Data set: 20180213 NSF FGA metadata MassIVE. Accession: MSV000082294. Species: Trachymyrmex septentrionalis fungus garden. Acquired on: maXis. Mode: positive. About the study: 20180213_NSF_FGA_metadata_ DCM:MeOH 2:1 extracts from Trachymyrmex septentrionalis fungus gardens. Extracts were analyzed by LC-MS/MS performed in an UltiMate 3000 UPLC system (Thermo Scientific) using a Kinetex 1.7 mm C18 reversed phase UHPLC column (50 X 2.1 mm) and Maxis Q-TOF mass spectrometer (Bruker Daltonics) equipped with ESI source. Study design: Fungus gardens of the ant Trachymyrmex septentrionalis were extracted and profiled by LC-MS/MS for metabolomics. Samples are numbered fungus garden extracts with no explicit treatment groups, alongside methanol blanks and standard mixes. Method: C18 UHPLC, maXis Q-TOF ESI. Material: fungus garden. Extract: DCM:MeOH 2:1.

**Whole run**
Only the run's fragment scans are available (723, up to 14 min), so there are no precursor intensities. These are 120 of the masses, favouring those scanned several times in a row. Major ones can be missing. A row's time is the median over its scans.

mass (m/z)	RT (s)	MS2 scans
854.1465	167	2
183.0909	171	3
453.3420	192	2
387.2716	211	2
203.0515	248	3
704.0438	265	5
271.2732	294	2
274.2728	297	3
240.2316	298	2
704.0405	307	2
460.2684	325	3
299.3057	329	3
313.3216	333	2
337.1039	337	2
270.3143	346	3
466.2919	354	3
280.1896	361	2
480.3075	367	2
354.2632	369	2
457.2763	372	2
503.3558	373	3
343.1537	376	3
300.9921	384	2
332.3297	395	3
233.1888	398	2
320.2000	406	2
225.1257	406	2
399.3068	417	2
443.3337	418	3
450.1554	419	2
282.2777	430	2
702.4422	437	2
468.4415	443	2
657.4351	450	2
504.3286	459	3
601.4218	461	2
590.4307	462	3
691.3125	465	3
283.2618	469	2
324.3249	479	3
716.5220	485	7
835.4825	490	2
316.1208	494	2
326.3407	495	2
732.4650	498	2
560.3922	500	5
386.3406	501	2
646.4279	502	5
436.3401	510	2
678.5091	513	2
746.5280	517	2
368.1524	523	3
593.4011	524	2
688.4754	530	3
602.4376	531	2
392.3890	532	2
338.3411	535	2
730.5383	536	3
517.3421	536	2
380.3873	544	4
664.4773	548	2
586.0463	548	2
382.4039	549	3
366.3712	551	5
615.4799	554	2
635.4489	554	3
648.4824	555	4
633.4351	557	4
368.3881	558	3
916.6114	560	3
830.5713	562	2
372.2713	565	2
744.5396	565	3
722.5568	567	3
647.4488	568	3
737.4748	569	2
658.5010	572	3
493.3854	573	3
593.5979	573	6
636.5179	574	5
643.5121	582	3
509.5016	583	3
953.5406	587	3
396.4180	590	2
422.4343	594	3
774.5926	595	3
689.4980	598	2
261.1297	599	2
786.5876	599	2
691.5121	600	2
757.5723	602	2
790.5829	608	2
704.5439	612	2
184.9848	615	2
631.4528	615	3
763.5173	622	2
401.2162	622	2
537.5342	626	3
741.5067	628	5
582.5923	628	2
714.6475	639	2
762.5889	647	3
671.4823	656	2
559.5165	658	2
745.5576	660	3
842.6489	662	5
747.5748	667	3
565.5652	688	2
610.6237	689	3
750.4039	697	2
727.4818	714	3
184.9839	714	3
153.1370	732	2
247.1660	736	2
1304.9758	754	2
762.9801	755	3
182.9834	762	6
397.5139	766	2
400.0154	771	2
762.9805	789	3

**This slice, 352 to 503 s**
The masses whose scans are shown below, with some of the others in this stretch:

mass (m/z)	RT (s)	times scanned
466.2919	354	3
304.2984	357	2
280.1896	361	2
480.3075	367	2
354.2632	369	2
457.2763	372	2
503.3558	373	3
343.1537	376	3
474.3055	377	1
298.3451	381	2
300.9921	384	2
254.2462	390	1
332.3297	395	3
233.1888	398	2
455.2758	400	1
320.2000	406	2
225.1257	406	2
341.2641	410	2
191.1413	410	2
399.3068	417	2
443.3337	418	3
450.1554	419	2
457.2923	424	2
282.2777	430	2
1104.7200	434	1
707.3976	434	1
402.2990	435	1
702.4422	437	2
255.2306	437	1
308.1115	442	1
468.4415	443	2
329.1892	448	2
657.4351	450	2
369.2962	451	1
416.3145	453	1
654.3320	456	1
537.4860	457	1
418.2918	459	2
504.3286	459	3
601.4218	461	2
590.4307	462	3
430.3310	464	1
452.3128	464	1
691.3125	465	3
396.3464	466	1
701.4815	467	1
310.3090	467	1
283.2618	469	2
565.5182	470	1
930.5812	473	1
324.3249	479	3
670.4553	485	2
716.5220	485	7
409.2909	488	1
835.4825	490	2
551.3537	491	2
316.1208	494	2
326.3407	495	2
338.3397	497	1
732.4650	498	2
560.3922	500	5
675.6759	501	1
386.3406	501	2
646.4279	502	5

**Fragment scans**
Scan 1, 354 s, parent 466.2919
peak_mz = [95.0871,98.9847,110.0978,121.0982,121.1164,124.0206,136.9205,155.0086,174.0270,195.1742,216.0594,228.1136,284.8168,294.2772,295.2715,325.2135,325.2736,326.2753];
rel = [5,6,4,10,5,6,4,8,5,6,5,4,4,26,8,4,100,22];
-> Level 3: LPE 17:1 | C22H44NO7P | [M+H]+. The chain is known only by its carbons and double bonds.
Assigned peaks: 325.2736 C20H37O3+ (loss of C2H8NO4P); 325.2135 C15H34O5P+ (loss of C7H11NO2); 294.2772 C19H36NO+ (loss of C3H9O6P); 195.1742 C13H23O+; 98.9847 H4O4P+

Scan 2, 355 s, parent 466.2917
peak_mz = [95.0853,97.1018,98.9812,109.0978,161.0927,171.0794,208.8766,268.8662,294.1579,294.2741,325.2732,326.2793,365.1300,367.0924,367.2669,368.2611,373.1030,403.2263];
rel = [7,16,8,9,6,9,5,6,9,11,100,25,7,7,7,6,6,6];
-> Level 3: LPE 17:1 | C22H44NO7P | [M+H]+. The chain is known only by its carbons and double bonds.
Assigned peaks: 403.2263 C20H36O6P+; 325.2732 C20H37O3+ (loss of C2H8NO4P); 171.0794 C12H11O+; 97.1018 C7H13+; 95.0853 C7H11+

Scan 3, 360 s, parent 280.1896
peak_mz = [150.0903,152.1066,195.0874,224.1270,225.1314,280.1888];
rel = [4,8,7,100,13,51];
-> Likely formula C16H25NO3 ([M+H]+, ion C16H26NO3+). (p = 0.96).
Assigned peaks: 280.1888 C16H26NO3+ (precursor); 224.1270 C12H18NO3+ (loss of C4H8); 152.1066 C9H14NO+ (loss of C7H12O2); 150.0903 C9H12NO+ (loss of C7H14O2)

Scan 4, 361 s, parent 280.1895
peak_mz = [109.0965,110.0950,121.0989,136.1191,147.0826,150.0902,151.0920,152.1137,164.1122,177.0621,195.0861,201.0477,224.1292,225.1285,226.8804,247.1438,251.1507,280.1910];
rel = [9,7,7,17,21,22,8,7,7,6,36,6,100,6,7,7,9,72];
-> Composition C16H26NO3+; not identified further. (p = 0.97).
Assigned peaks: 280.1910 C16H26NO3+ (precursor); 224.1292 C12H18NO3+ (loss of C4H8); 150.0902 C9H12NO+ (loss of C7H14O2); 110.0950 C7H12N+ (loss of C9H14O3)

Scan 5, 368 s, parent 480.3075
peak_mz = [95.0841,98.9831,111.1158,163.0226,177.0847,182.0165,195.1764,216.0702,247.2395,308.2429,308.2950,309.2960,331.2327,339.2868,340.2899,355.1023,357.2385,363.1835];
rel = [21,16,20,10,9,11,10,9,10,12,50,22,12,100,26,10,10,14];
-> LPE 18:1, C23H46NO7P, [M+H]+; lysophosphatidylethanolamine by its class-specific fragments. Double-bond position and branching are not determined.
Assigned peaks: 357.2385 C16H38O6P+ (loss of C7H9NO); 339.2868 C21H39O3+ (loss of C2H8NO4P); 308.2950 C20H38NO+ (loss of C3H9O6P); 247.2395 C18H31+; 111.1158 C8H15+; 98.9831 H4O4P+; 95.0841 C7H11+

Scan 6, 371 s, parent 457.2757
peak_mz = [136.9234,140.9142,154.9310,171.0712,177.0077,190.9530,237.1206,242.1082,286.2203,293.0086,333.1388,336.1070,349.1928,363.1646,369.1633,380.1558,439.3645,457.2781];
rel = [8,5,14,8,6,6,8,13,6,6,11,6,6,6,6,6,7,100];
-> Tentative composition C24H41O8+. This scan alone may not settle the call.

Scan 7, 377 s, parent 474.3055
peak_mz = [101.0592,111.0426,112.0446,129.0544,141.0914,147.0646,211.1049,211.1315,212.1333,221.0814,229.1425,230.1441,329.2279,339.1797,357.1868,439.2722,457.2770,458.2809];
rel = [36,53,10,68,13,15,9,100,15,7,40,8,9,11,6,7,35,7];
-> Likely formula C24H40O8 ([M+NH4]+, ion C24H44NO8+). (p = 0.94).
Possible structures for C24H40O8 [M+NH4]+ (probability): O=C1CCCCC(=O)OCCCCCCOC(=O)CCCCC(=O)OCCCCCCO1 (in silico), p=21%; none of these, p=79%
Assigned peaks: 457.2770 C24H41O8+ (loss of NH3); 229.1425 C12H21O4+; 221.0814 C12H13O4+; 211.1315 C12H19O3+; 147.0646 C6H11O4+; 141.0914 C8H13O2+; 129.0544 C6H9O3+; 111.0426 C6H7O2+; 101.0592 C5H9O2+

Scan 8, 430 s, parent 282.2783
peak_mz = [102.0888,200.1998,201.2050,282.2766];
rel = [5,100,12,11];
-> Likely formula C18H35NO ([M+H]+, ion C18H36NO+). (p = 0.99).
Possible structures for C18H35NO [M+H]+ (probability): N-cyclohexyldodecanamide, CCCCCCCCCCCC(=O)NC1CCCCC1, p=46%; none of these, p=54%
Assigned peaks: 282.2766 C18H36NO+ (precursor); 200.1998 C12H26NO+ (loss of C6H10)

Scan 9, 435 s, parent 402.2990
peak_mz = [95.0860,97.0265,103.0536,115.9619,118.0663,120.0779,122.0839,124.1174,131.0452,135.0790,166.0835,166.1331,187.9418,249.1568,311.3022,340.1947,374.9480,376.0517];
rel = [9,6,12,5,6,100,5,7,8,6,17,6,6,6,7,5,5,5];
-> Composition C25H40NO3+; not identified further. (p = 0.99). Class: Carboxylic acids and derivatives.
Assigned peaks: 135.0790 C9H11O+; 103.0536 C8H7+; 95.0860 C7H11+

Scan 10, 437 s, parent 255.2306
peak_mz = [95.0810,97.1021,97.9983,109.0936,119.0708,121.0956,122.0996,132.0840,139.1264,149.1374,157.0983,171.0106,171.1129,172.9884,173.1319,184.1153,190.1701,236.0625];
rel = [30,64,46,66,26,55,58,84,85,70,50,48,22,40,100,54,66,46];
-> By mass alone: 97.1021 C7H13+.

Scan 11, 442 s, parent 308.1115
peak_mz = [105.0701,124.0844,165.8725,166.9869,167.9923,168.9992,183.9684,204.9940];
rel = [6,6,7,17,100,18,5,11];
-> Reads as metal adduct ion. (p = 0.52)

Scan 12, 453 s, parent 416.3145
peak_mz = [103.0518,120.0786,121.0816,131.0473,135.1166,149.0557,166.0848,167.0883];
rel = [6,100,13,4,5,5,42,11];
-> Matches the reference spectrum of FA 17:1 amide of phenylalanine: C26H41NO3, ion [M+H]+. Double-bond position and branching are not determined. (N-acyl amide).
Assigned peaks: 166.0848 C9H12NO2+; 135.1166 C10H15+

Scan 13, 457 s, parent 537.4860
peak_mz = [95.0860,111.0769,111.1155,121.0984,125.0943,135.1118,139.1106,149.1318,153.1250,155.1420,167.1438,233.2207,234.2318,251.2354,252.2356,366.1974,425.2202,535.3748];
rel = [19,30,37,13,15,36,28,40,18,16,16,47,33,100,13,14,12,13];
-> Composition C34H65O4+; not identified further. (p = 0.97). Class: Fatty Acyls.
Assigned peaks: 251.2354 C17H31O+; 167.1438 C11H19O+; 155.1420 C10H19O+; 149.1318 C11H17+; 139.1106 C9H15O+; 111.1155 C8H15+; 95.0860 C7H11+

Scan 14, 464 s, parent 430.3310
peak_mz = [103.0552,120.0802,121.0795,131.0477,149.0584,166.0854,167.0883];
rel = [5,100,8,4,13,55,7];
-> Likely formula C27H43NO3 ([M+H]+, ion C27H44NO3+). (p = 0.99). Class: Carboxylic acids and derivatives.
Assigned peaks: 166.0854 C9H12NO2+; 149.0584 C9H9O2+; 131.0477 C9H7O+; 120.0802 C8H10N+; 103.0552 C8H7+

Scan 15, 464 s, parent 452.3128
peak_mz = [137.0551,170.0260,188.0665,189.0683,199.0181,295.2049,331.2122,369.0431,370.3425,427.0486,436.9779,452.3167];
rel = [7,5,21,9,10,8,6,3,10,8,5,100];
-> Comes out with scan 14, and the two masses fit one molecule, C27H43NO3, as [M+H]+ there and [M+Na]+ here. So this ion is probably C27H43NNaO3+.

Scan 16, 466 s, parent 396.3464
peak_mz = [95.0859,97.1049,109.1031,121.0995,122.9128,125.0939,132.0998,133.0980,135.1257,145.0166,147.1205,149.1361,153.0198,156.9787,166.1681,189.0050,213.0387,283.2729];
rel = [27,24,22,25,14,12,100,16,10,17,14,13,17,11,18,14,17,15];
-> Tentative composition C24H46NO3+. Much of the strong signal is not assigned to this ion.

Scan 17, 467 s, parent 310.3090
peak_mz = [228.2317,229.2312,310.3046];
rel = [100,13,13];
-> Likely formula C20H39NO ([M+H]+, ion C20H40NO+). (p = 0.92).
Possible structures for C20H39NO [M+H]+ (probability): N-cyclohexyltetradecanamide, CCCCCCCCCCCCCC(=O)NC1CCCCC1, p=46%; none of these, p=54%
Assigned peaks: 228.2317 C14H30NO+ (loss of C6H10)

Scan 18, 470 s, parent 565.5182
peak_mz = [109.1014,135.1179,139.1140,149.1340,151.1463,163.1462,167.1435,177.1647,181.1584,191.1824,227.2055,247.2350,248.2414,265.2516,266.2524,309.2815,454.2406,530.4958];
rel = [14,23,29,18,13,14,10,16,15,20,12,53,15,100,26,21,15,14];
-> Composition C36H69O4+; not identified further. Much of the strong signal is not assigned to this ion.

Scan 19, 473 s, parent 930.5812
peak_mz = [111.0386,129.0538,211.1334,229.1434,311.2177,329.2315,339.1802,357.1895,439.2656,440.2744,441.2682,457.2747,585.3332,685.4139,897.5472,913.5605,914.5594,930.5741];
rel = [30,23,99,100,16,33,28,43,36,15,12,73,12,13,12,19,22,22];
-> Tentative composition C48H84NO16+. Another ion of the same compound would help confirm this. (p = 0.71).
Assigned peaks: 930.5741 C48H84NO16+ (precursor); 685.4139 C36H61O12+; 357.1895 C18H29O7+; 339.1802 C18H27O6+; 329.2315 C18H33O5+; 229.1434 C12H21O4+; 211.1334 C12H19O3+; 129.0538 C6H9O3+

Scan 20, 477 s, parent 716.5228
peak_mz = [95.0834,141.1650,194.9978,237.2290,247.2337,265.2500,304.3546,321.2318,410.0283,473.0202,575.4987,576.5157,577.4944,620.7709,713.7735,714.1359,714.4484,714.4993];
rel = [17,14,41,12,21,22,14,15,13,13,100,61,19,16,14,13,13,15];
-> Fragments are those of a phosphatidylethanolamine. Mass fits PE 34:2, C39H74NO8P, as [M+H]+. Sum composition; the individual chains are not resolved.
Assigned peaks: 577.4944 C33H70O5P+ (loss of C6H5NO3); 575.4987 C37H67O4+ (loss of C2H8NO4P); 265.2500 C18H33O+

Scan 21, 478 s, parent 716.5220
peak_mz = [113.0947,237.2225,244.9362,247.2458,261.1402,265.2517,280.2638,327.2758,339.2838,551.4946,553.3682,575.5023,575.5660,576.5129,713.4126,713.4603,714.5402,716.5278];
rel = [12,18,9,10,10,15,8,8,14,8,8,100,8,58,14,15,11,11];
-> Level 3: PE 34:2 | C39H74NO8P | [M+H]+. Only the total of carbons and double bonds is known.
Assigned peaks: 716.5278 C39H75NO8P+ (precursor); 576.5129 C33H71NO4P+ (loss of C6H4O4); 575.5023 C37H67O4+ (loss of C2H8NO4P); 280.2638 C18H34NO+; 265.2517 C18H33O+; 237.2225 C16H29O+; 113.0947 C7H13O+

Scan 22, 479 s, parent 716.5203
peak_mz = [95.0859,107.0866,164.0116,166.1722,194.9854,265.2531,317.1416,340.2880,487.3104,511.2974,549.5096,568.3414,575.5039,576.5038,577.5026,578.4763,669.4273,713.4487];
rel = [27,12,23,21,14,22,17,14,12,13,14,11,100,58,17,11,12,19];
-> phosphatidylethanolamine; PE 34:2; C39H74NO8P; [M+H]+.
Assigned peaks: 578.4763 C35H64NO5+ (loss of C4H11O3P); 575.5039 C37H67O4+ (loss of C2H8NO4P); 265.2531 C18H33O+; 107.0866 C8H11+; 95.0859 C7H11+

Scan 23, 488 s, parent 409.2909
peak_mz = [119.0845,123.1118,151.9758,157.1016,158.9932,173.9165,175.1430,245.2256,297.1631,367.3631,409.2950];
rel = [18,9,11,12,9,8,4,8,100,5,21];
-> Tentative formulas, best first: C31H37+, score 0.12. By mass alone: 157.1016 C12H13+.

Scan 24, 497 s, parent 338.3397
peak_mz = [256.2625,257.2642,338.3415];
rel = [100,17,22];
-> Likely formula C22H43NO ([M+H]+, ion C22H44NO+). (p = 0.98). Class: Fatty Acyls.
Possible structures for C22H43NO [M+H]+ (probability): N-cyclohexylhexadecanamide, CCCCCCCCCCCCCCCC(=O)NC1CCCCC1, p=53%; none of these, p=47%
Assigned peaks: 338.3415 C22H44NO+ (precursor); 256.2625 C16H34NO+ (loss of C6H10)

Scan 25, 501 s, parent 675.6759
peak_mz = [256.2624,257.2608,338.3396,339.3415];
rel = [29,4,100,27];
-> Comes out with scan 24, and together they fit one molecule, C22H43NO, as [M+H]+ there and [2M+H]+ here. That would make the ion C44H87N2O2+.
Assigned peaks: 338.3396 C22H44NO+; 256.2624 C16H34NO+

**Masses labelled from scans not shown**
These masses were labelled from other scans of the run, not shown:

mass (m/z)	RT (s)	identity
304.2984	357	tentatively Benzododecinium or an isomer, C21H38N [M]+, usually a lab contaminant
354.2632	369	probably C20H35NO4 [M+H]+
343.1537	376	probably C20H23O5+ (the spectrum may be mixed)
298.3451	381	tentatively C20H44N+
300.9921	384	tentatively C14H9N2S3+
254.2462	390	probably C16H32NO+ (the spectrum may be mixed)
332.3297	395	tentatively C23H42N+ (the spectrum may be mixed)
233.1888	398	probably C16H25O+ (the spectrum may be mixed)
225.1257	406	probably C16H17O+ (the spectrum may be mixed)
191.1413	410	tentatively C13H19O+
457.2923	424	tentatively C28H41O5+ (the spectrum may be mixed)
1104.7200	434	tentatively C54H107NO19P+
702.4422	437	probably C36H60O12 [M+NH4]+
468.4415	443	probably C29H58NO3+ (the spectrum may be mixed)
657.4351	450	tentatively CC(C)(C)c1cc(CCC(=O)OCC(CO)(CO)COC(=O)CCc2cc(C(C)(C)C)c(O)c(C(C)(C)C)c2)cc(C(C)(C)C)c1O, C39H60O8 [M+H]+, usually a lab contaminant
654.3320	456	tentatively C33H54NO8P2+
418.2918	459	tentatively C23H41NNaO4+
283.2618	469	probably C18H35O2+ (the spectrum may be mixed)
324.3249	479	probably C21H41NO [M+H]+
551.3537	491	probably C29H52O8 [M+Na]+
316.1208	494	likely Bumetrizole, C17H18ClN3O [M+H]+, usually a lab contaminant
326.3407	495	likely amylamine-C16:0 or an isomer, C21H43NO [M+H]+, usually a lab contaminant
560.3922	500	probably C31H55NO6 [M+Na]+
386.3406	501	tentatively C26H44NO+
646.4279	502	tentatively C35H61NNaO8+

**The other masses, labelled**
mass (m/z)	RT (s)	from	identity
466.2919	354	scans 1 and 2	LPE 17:1, C22H44NO7P [M+H]+
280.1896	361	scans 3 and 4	probably C16H25NO3 [M+H]+
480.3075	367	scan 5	LPE 18:1, C23H46NO7P [M+H]+
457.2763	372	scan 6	tentatively C24H41O8+
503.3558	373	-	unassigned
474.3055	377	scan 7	probably C24H40O8 [M+NH4]+
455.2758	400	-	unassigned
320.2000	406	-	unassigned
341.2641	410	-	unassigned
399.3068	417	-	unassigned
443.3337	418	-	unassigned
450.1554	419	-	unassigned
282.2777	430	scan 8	probably C18H35NO [M+H]+
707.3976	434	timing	probably [M+Na]+ of the molecule that gives 702.4422 (C36H60O12)
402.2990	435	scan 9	C25H40NO3+
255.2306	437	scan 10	unassigned
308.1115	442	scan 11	probably a metal adduct ion
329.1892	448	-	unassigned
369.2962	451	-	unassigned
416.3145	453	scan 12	putatively FA 17:1 amide of phenylalanine, C26H41NO3 [M+H]+
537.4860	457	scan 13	C34H65O4+
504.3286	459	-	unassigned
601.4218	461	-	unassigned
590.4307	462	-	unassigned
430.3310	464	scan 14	probably C27H43NO3 [M+H]+
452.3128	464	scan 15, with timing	probably [M+Na]+ of the molecule that gives 430.3310 (C27H43NO3)
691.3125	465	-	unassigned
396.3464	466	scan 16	tentatively C24H46NO3+ (the spectrum may be mixed)
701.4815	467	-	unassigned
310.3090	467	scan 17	probably C20H39NO [M+H]+
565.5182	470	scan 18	probably C36H69O4+ (the spectrum may be mixed)
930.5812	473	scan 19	tentatively C48H84NO16+
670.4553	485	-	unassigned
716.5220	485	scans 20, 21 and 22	PE 34:2, C39H74NO8P [M+H]+
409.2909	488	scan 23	unassigned
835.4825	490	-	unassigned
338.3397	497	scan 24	probably C22H43NO [M+H]+
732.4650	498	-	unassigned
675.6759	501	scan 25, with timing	probably [2M+H]+ of the molecule that gives 338.3397 (C22H43NO)

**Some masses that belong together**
- At 437 s, 2 masses probably come from one molecule, C36H60O12: 702.4422 [M+NH4]+ and 707.3976 [M+Na]+.
- At 464 s, 2 masses probably come from one molecule, C27H43NO3: 430.3310 [M+H]+ and 452.3128 [M+Na]+.
- At 497 s, 2 masses probably come from one molecule, C22H43NO: 338.3397 [M+H]+ and 675.6759 [2M+H]+.